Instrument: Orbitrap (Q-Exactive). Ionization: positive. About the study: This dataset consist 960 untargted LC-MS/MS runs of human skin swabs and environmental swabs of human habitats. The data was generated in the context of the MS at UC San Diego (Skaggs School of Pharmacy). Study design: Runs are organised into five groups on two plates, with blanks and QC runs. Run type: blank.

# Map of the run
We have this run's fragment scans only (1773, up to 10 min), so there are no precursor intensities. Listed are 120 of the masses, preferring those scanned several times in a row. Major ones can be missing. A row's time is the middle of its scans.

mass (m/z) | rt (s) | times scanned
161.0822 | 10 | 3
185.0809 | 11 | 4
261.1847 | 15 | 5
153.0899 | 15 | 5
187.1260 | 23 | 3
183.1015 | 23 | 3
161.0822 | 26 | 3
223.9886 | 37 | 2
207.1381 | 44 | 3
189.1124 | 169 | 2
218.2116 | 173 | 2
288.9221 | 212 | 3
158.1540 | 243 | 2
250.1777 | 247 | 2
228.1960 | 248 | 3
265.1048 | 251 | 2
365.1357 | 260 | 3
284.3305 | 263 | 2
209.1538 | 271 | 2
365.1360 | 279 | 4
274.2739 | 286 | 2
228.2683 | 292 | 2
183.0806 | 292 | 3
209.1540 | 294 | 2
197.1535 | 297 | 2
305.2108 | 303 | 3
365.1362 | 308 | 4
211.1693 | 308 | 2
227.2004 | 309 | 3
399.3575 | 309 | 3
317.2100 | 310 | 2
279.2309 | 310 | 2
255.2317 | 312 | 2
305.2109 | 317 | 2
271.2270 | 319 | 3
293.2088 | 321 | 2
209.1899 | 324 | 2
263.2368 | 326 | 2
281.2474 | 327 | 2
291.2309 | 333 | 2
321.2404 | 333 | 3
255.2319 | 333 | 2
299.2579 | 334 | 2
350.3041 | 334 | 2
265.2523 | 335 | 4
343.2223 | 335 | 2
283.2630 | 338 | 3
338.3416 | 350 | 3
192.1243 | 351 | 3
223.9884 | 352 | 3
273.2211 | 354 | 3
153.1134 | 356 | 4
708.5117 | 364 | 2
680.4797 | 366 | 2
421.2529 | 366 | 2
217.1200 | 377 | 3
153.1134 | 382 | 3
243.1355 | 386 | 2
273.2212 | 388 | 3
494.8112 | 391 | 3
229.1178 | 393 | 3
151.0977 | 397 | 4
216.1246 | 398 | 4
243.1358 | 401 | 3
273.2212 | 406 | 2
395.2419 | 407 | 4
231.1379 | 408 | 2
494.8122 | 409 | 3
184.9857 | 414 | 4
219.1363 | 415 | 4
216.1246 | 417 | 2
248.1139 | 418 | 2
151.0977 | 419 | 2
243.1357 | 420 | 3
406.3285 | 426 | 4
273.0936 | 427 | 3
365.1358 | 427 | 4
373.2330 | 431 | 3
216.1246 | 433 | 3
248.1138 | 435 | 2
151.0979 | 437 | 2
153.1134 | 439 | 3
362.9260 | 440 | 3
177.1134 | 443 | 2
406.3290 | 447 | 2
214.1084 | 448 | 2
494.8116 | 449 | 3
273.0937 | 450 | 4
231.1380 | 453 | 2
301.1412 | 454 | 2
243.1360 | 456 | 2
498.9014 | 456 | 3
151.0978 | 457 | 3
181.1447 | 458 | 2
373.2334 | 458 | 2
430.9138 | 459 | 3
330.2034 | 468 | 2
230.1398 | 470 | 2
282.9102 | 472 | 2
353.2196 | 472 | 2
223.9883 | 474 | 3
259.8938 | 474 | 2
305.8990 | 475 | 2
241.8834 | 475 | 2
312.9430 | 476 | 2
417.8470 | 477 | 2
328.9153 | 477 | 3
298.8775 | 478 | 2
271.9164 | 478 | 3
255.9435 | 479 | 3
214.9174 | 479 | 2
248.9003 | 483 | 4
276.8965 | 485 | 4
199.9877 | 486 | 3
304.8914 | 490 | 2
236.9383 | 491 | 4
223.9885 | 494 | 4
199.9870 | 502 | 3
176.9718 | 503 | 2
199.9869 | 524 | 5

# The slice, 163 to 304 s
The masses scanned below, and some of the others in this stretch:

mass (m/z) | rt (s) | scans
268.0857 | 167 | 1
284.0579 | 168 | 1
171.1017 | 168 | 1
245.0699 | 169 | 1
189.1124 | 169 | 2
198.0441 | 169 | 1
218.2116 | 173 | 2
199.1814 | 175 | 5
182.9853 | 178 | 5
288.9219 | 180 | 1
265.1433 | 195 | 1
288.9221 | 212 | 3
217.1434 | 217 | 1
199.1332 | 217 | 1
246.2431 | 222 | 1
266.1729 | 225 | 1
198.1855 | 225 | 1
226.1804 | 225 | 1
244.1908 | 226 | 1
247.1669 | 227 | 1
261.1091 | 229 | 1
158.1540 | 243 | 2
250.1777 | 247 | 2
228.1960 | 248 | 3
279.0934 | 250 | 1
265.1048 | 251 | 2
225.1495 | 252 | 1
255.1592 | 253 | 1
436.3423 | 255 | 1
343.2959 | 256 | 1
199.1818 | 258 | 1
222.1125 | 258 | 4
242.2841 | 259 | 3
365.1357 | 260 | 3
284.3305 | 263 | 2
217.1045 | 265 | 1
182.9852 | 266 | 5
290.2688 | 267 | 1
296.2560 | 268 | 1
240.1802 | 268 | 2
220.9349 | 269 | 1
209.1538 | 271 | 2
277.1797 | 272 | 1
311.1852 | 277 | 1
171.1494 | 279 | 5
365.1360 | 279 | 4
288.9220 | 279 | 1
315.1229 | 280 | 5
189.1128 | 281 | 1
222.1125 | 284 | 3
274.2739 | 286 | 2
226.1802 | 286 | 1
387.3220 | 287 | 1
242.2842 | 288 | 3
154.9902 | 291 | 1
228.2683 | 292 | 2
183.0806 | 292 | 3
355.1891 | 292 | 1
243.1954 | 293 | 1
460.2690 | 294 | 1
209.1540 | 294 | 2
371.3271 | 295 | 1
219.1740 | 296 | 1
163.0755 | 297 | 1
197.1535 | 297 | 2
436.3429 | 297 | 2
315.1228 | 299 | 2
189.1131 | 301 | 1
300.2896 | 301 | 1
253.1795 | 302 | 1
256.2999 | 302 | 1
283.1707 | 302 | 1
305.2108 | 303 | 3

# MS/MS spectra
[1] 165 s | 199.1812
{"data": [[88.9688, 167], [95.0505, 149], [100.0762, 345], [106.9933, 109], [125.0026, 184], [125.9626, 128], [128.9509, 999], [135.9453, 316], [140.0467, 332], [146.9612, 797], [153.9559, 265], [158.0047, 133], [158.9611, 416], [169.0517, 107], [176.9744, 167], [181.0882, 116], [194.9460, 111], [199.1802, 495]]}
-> Tentative composition C11H23N2O+. The call may need more than this one scan. Some main peaks are unassigned, so the spectrum may be mixed.

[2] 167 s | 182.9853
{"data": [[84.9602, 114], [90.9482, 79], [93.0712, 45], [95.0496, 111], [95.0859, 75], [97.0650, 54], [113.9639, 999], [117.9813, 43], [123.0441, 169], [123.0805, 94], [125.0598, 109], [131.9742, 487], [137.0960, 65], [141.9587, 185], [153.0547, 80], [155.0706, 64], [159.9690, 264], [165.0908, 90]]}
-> Likely iron adduct ion: FeC5H7N2O2+. A better scan would help confirm this. (p = 0.92)

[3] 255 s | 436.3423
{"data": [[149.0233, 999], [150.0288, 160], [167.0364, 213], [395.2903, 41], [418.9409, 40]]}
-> Likely formula C26H42O4 ([M+NH4]+, ion C26H46NO4+). (p = 0.84). Class: Benzene and substituted derivatives.
Chance of each structure for C26H42O4 [M+NH4]+:
- Dinonyl phthalate, CCCCCCCCCOC(=O)c1ccccc1C(=O)OCCCCCCCCC 10%
- dinonan-2-yl benzene-1,3-dicarboxylate, CCCCCCCC(C)OC(=O)c1cccc(C(=O)OC(C)CCCCCCC)c1 3%
- Di(2,6-dimethyl-4-heptyl) phthalate, CC(C)CC(CC(C)C)OC(=O)c1ccccc1C(=O)OC(CC(C)C)CC(C)C 3%
- something else 84%
Annotated peaks:
- 149.0233 C8H5O3+

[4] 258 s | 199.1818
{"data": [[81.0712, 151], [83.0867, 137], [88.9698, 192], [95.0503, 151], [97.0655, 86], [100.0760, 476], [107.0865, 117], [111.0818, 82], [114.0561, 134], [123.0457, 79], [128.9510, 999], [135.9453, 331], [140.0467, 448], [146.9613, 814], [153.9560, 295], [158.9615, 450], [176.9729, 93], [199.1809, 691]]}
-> By mass alone: 100.0760 C5H10NO+, 97.0655 C6H9O+. No formula scored well. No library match.

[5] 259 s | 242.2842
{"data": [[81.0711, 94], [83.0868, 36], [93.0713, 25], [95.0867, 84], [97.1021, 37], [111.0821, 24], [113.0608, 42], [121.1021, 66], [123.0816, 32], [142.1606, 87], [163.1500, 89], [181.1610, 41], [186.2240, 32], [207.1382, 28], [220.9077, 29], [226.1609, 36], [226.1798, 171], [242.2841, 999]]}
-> Composition C16H36N+; not identified further. A better scan would help confirm this.

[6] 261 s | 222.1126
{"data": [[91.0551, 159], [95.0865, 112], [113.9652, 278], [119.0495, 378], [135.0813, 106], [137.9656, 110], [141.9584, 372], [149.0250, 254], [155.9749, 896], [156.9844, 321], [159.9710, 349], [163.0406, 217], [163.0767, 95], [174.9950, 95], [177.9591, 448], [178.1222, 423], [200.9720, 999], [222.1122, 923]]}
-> Tentative composition C12H16NO3+. A better scan would help confirm this. Some main peaks are unassigned, so the spectrum may be mixed.

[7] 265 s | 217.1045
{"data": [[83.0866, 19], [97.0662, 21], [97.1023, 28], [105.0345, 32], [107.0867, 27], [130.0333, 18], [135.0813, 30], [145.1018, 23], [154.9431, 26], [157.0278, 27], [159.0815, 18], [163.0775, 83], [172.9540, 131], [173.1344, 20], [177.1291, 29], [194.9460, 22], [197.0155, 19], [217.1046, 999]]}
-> Likely inorganic or metal-containing ion. A better scan would help confirm this. (p = 0.78)

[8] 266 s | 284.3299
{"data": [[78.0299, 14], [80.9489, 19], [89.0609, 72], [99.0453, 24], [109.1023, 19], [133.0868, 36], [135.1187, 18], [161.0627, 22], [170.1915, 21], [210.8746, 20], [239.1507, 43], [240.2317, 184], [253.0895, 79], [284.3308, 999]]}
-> Tentative composition C19H42N+. A better scan would help confirm this.

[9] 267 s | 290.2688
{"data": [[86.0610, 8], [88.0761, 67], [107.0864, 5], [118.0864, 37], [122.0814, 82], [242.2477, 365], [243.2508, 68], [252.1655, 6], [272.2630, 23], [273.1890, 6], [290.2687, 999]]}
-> Likely formula C16H35NO3 ([M+H]+, ion C16H36NO3+). (p = 0.81). Class: Organonitrogen compounds.
Chance of each structure for C16H35NO3 [M+H]+:
- N,N-bis(2-hydroxyethyl)dodecan-1-amine oxide, CCCCCCCCCCCC[N+]([O-])(CCO)CCO 46%
- something else 54%
Annotated peaks:
- 88.0761 C4H10NO+
- 118.0864 C5H12NO2+ (loss of C11H24O)
- 122.0814 C4H12NO3+ (loss of C12H24)
- 242.2477 C15H32NO+ (loss of CH4O2)
- 290.2687 C16H36NO3+ precursor

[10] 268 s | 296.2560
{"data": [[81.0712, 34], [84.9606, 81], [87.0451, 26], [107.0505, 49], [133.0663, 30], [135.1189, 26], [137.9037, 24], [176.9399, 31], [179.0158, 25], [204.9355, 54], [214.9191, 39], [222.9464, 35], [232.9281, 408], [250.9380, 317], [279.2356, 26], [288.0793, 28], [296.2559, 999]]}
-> Likely inorganic or metal-containing ion. (p = 0.80)

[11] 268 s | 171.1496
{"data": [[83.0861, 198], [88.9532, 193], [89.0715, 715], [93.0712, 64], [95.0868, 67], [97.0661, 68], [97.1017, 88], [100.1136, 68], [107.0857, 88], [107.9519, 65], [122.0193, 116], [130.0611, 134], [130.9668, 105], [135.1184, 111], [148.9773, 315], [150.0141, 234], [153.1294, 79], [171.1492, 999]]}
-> Likely formula C9H18N2O ([M+H]+, ion C9H19N2O+).

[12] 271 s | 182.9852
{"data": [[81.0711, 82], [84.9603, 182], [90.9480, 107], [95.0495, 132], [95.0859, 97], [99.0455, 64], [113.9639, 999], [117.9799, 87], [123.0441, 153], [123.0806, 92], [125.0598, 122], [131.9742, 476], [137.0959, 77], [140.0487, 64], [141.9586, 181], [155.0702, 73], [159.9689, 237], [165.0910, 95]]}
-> Likely inorganic or metal-containing ion. (p = 0.80)

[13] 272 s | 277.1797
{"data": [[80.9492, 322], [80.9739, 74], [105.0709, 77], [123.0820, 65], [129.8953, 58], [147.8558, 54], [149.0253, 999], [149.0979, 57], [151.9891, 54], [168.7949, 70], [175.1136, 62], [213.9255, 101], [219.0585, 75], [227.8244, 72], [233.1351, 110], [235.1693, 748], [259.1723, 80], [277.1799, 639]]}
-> Composition C17H25O3+; not identified further. A better scan would help confirm this. Some main peaks are unassigned, so the spectrum may be mixed.

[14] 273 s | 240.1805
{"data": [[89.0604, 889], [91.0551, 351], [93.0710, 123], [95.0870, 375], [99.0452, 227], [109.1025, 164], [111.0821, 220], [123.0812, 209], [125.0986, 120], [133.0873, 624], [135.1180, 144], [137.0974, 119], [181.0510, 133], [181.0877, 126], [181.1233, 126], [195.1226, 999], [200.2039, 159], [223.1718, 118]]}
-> Tentative composition C10H26NO5+. The call may need more than this one scan. (p = 0.81).
Chance of each structure for C10H22O5 [M+NH4]+:
- 3,6,9,12-Tetraoxatetradecan-1-ol, CCOCCOCCOCCOCCO 36%
- something else 64%
Annotated peaks:
- 89.0604 C4H9O2+
- 91.0551 C7H7+
- 93.0710 C7H9+
- 99.0452 C5H7O2+
- 123.0812 C8H11O+
- 137.0974 C9H13O+
- 195.1226 C8H19O5+ (loss of C2H7N)

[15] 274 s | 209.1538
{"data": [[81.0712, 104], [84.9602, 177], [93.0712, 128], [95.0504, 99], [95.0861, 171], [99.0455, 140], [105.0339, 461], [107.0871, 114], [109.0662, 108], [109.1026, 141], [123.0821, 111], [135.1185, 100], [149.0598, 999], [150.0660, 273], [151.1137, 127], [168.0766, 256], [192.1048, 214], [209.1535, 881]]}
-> Composition C13H21O2+; not identified further. A better scan would help confirm this.

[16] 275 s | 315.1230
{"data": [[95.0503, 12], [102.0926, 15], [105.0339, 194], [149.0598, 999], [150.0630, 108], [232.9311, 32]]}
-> [M+H]+ of C18H18O5; probably Diethylene glycol dibenzoate, O=C(OCCOCCOC(=O)c1ccccc1)c1ccccc1 or a near isomer. (p = 0.89).
Chance of each structure for C18H18O5 [M+H]+:
- Diethylene glycol dibenzoate, O=C(OCCOCCOC(=O)c1ccccc1)c1ccccc1 42%
- something else 58%
Annotated peaks:
- 105.0339 C7H5O+
- 149.0598 C9H9O2+ (loss of C9H10O3)

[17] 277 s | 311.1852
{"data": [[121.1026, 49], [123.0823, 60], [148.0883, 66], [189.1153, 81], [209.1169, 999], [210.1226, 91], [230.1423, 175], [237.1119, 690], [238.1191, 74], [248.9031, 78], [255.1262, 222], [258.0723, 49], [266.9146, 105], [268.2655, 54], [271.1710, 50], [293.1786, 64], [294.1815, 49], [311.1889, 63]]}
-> Tentative composition C17H27O5+. (p = 0.58).
Annotated peaks:
- 209.1169 C12H17O3+ (loss of C5H10O2)
- 237.1119 C13H17O4+ (loss of C4H10O)
- 311.1889 C17H27O5+ precursor

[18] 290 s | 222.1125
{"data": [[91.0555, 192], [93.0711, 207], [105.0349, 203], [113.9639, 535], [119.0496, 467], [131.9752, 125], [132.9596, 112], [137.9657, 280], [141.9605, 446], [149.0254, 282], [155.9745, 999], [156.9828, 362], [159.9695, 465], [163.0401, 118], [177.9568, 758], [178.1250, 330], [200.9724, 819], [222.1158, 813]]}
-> Mass differences fit C3H9N to 163.0401, C5H7NO3 to 93.0711. No formula scored well. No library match.

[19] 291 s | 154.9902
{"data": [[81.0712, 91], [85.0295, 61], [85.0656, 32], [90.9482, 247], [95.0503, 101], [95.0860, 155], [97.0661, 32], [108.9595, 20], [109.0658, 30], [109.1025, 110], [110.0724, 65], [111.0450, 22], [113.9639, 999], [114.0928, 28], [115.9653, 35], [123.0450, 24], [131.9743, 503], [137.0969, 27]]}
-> Likely iron adduct ion: FeC4H7N2O+. (p = 0.92)

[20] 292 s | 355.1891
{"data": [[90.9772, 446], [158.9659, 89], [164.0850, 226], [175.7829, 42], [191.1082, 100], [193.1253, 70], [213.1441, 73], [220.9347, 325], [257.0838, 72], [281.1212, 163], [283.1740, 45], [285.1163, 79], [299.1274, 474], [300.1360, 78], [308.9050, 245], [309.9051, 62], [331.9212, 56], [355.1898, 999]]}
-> Tentative composition C22H27O4+. A better scan would help confirm this.

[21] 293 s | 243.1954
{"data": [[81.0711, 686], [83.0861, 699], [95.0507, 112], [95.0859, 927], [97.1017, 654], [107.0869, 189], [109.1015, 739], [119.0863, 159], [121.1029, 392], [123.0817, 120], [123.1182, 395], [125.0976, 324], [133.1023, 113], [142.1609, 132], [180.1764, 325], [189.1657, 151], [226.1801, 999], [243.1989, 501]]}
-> Likely formula C14H26O3 ([M+H]+, ion C14H27O3+). (p = 0.93).
Annotated peaks:
- 83.0861 C6H11+ (loss of C8H16O3)
- 95.0859 C7H11+ (loss of C7H16O3)
- 97.1017 C7H13+ (loss of C7H14O3)
- 109.1015 C8H13+ (loss of C6H14O3)
- 119.0863 C9H11+
- 123.0817 C8H11O+
- 123.1182 C9H15+ (loss of C5H12O3)
- 133.1023 C10H13+
- 243.1989 C14H27O3+ precursor

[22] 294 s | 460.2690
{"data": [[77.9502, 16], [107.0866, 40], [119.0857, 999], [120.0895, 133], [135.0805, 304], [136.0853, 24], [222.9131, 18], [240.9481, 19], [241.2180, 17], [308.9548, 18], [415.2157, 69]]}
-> Tentative composition C26H38NO6+. A better scan would help confirm this. (p = 0.86).
Annotated peaks:
- 119.0857 C9H11+
- 135.0805 C9H11O+

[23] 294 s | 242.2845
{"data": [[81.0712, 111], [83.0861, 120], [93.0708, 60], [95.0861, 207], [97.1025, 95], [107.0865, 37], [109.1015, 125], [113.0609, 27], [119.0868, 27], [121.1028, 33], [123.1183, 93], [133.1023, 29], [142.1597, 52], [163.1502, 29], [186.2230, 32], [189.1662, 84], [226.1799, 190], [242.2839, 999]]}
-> Tentative composition C16H36N+.

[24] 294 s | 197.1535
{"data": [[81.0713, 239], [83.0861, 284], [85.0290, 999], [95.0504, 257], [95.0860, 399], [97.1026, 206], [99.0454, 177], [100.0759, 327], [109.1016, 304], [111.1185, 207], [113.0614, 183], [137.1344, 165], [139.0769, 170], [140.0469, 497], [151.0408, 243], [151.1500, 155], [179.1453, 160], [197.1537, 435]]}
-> Composition C12H21O2+; not identified further.

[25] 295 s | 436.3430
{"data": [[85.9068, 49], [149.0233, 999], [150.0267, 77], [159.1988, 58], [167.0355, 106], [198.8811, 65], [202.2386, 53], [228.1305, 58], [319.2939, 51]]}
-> Composition C26H46NO4+; not identified further. (p = 0.96). Class: Benzene and substituted derivatives. A better scan would help confirm this.
Chance of each structure for C26H42O4 [M+NH4]+:
- Dinonyl phthalate, CCCCCCCCCOC(=O)c1ccccc1C(=O)OCCCCCCCCC 26%
- 2-octadecoxycarbonylbenzoic acid, CCCCCCCCCCCCCCCCCCOC(=O)c1ccccc1C(=O)O 8%
- Octyl decyl phthalate, CCCCCCCCCCOC(=O)c1ccccc1C(=O)OCCCCCCCC 5%
- 2-(11-methylheptadecoxycarbonyl)benzoic acid, CCCCCCC(C)CCCCCCCCCCOC(=O)c1ccccc1C(=O)O 3%
- Di(2,6-dimethyl-4-heptyl) phthalate, CC(C)CC(CC(C)C)OC(=O)c1ccccc1C(=O)OC(CC(C)C)CC(C)C 3%
- something else 55%
Annotated peaks:
- 149.0233 C8H5O3+

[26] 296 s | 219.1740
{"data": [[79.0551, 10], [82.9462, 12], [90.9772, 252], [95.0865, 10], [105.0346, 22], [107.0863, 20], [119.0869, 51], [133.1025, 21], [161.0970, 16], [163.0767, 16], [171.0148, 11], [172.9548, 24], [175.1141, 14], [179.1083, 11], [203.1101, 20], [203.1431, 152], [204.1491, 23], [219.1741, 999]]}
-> Tentative composition C15H23O+.

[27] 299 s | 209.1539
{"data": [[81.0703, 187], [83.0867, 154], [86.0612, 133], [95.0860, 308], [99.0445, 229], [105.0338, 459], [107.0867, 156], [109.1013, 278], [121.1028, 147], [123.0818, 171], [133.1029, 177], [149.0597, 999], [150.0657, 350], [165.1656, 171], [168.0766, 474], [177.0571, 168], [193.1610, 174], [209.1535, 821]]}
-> Composition C13H21O2+; not identified further. A better scan would help confirm this.

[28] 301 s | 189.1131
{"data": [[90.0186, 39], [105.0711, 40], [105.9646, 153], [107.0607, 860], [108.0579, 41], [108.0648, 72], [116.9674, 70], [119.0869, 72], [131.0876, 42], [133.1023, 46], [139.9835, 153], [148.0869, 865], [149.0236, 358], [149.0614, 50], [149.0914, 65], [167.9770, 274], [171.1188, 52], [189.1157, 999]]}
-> By mass alone: 148.0869 C8H10N3+, 107.0607 C6H7N2+. No formula scored well. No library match.

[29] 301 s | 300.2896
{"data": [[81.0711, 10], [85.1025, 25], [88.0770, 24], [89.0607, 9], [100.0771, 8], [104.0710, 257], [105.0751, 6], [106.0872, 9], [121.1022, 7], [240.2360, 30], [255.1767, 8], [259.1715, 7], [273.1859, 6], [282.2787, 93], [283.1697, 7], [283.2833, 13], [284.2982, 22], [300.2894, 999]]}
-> Likely formula C18H37NO2 ([M+H]+, ion C18H38NO2+). A better scan would help confirm this. (p = 0.92).
Annotated peaks:
- 104.0710 C4H10NO2+ (loss of C14H28)
- 282.2787 C18H36NO+ (loss of H2O)
- 300.2894 C18H38NO2+ precursor

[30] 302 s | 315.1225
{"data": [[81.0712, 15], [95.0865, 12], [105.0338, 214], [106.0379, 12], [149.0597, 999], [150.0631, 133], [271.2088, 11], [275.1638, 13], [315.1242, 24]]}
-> [M+H]+ of C18H18O5; probably Diethylene glycol dibenzoate, O=C(OCCOCCOC(=O)c1ccccc1)c1ccccc1 or a near isomer. (p = 0.89).
Chance of each structure for C18H18O5 [M+H]+:
- Diethylene glycol dibenzoate, O=C(OCCOCCOC(=O)c1ccccc1)c1ccccc1 42%
- something else 58%
Annotated peaks:
- 105.0338 C7H5O+
- 149.0597 C9H9O2+ (loss of C9H10O3)
- 315.1242 C18H19O5+ precursor

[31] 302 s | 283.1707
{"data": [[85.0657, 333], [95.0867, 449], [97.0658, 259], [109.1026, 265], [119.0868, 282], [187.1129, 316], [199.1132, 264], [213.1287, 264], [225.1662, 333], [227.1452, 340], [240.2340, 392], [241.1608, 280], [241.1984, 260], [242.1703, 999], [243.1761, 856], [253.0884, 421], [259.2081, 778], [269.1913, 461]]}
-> Tentative composition C19H23O2+. A better scan would help confirm this. Some main peaks are unassigned, so the spectrum may be mixed.

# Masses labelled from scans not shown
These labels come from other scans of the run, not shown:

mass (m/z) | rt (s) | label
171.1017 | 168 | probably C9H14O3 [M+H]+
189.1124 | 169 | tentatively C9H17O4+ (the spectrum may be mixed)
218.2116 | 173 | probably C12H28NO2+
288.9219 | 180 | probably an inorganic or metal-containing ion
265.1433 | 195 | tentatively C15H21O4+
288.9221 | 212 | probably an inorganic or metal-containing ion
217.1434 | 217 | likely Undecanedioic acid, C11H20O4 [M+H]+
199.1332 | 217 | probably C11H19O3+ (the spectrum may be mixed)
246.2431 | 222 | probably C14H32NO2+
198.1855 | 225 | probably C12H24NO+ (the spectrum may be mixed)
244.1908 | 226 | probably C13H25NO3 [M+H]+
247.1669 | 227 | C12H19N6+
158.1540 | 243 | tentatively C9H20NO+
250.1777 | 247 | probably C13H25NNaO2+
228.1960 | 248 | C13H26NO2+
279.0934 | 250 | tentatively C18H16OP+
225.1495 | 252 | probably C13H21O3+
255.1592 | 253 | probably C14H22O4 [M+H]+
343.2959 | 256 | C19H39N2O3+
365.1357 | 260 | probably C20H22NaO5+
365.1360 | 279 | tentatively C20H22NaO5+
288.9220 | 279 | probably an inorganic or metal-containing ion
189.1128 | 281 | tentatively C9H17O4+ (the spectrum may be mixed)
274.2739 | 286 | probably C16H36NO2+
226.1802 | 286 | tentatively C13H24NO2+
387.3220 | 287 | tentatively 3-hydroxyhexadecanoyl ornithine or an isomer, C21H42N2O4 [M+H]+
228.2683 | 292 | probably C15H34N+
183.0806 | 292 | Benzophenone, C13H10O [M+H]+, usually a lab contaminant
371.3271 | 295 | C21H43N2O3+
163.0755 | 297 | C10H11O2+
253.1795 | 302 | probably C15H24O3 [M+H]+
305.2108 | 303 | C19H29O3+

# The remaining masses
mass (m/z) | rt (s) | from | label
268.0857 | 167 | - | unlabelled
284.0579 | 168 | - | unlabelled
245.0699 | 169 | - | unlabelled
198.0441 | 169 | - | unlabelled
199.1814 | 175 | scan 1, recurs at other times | tentatively C11H23N2O+ (the spectrum may be mixed) (perhaps background, or a peak's tail)
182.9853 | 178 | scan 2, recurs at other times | probably an iron adduct ion (perhaps background, or a peak's tail)
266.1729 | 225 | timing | probably [M+Na]+ of the molecule that gives 244.1908 (C13H25NO3)
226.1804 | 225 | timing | probably [M+H-H2O]+ of the molecule that gives 244.1908 (C13H25NO3)
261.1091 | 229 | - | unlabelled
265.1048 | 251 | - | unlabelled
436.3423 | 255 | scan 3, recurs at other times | probably C26H42O4 [M+NH4]+ (perhaps background, or a peak's tail)
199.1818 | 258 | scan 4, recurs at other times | unlabelled (perhaps background, or a peak's tail)
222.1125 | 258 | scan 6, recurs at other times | tentatively C12H16NO3+ (the spectrum may be mixed) (perhaps background, or a peak's tail)
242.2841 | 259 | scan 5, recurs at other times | probably C16H36N+ (perhaps background, or a peak's tail)
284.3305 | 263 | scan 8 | tentatively C19H42N+
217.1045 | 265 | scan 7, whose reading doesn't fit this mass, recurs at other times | unlabelled (perhaps background, or a peak's tail)
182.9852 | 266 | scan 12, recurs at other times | probably an inorganic or metal-containing ion (perhaps background, or a peak's tail)
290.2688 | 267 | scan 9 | probably C16H35NO3 [M+H]+
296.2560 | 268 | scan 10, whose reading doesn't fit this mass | unlabelled
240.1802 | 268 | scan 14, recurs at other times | tentatively C10H26NO5+ (perhaps background, or a peak's tail)
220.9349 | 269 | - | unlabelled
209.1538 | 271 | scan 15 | probably C13H21O2+
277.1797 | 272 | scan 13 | probably C17H25O3+ (the spectrum may be mixed)
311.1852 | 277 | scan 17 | tentatively C17H27O5+
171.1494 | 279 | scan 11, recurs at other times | probably C9H18N2O [M+H]+ (perhaps background, or a peak's tail)
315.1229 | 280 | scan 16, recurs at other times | likely Diethylene glycol dibenzoate or an isomer, C18H18O5 [M+H]+, usually a lab contaminant (perhaps background, or a peak's tail)
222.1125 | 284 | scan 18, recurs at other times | unlabelled (perhaps background, or a peak's tail)
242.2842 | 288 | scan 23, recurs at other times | tentatively C16H36N+ (perhaps background, or a peak's tail)
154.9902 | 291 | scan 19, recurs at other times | probably an iron adduct ion (perhaps background, or a peak's tail)
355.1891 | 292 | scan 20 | tentatively C22H27O4+
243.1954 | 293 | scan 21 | probably C14H26O3 [M+H]+
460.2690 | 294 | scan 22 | tentatively C26H38NO6+
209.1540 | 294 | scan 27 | probably C13H21O2+
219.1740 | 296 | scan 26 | tentatively C15H23O+
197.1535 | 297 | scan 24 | probably C12H21O2+
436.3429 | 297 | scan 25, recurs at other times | probably C26H46NO4+ (perhaps background, or a peak's tail)
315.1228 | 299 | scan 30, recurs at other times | likely Diethylene glycol dibenzoate or an isomer, C18H18O5 [M+H]+, usually a lab contaminant (perhaps background, or a peak's tail)
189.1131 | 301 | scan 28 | unlabelled
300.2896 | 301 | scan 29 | probably C18H37NO2 [M+H]+
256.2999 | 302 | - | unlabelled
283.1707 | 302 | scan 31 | tentatively C19H23O2+ (the spectrum may be mixed)

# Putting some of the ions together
- At 226 s, 3 masses probably come from one molecule, C13H25NO3: 244.1908 [M+H]+, 266.1729 [M+Na]+ and 226.1804 [M+H-H2O]+.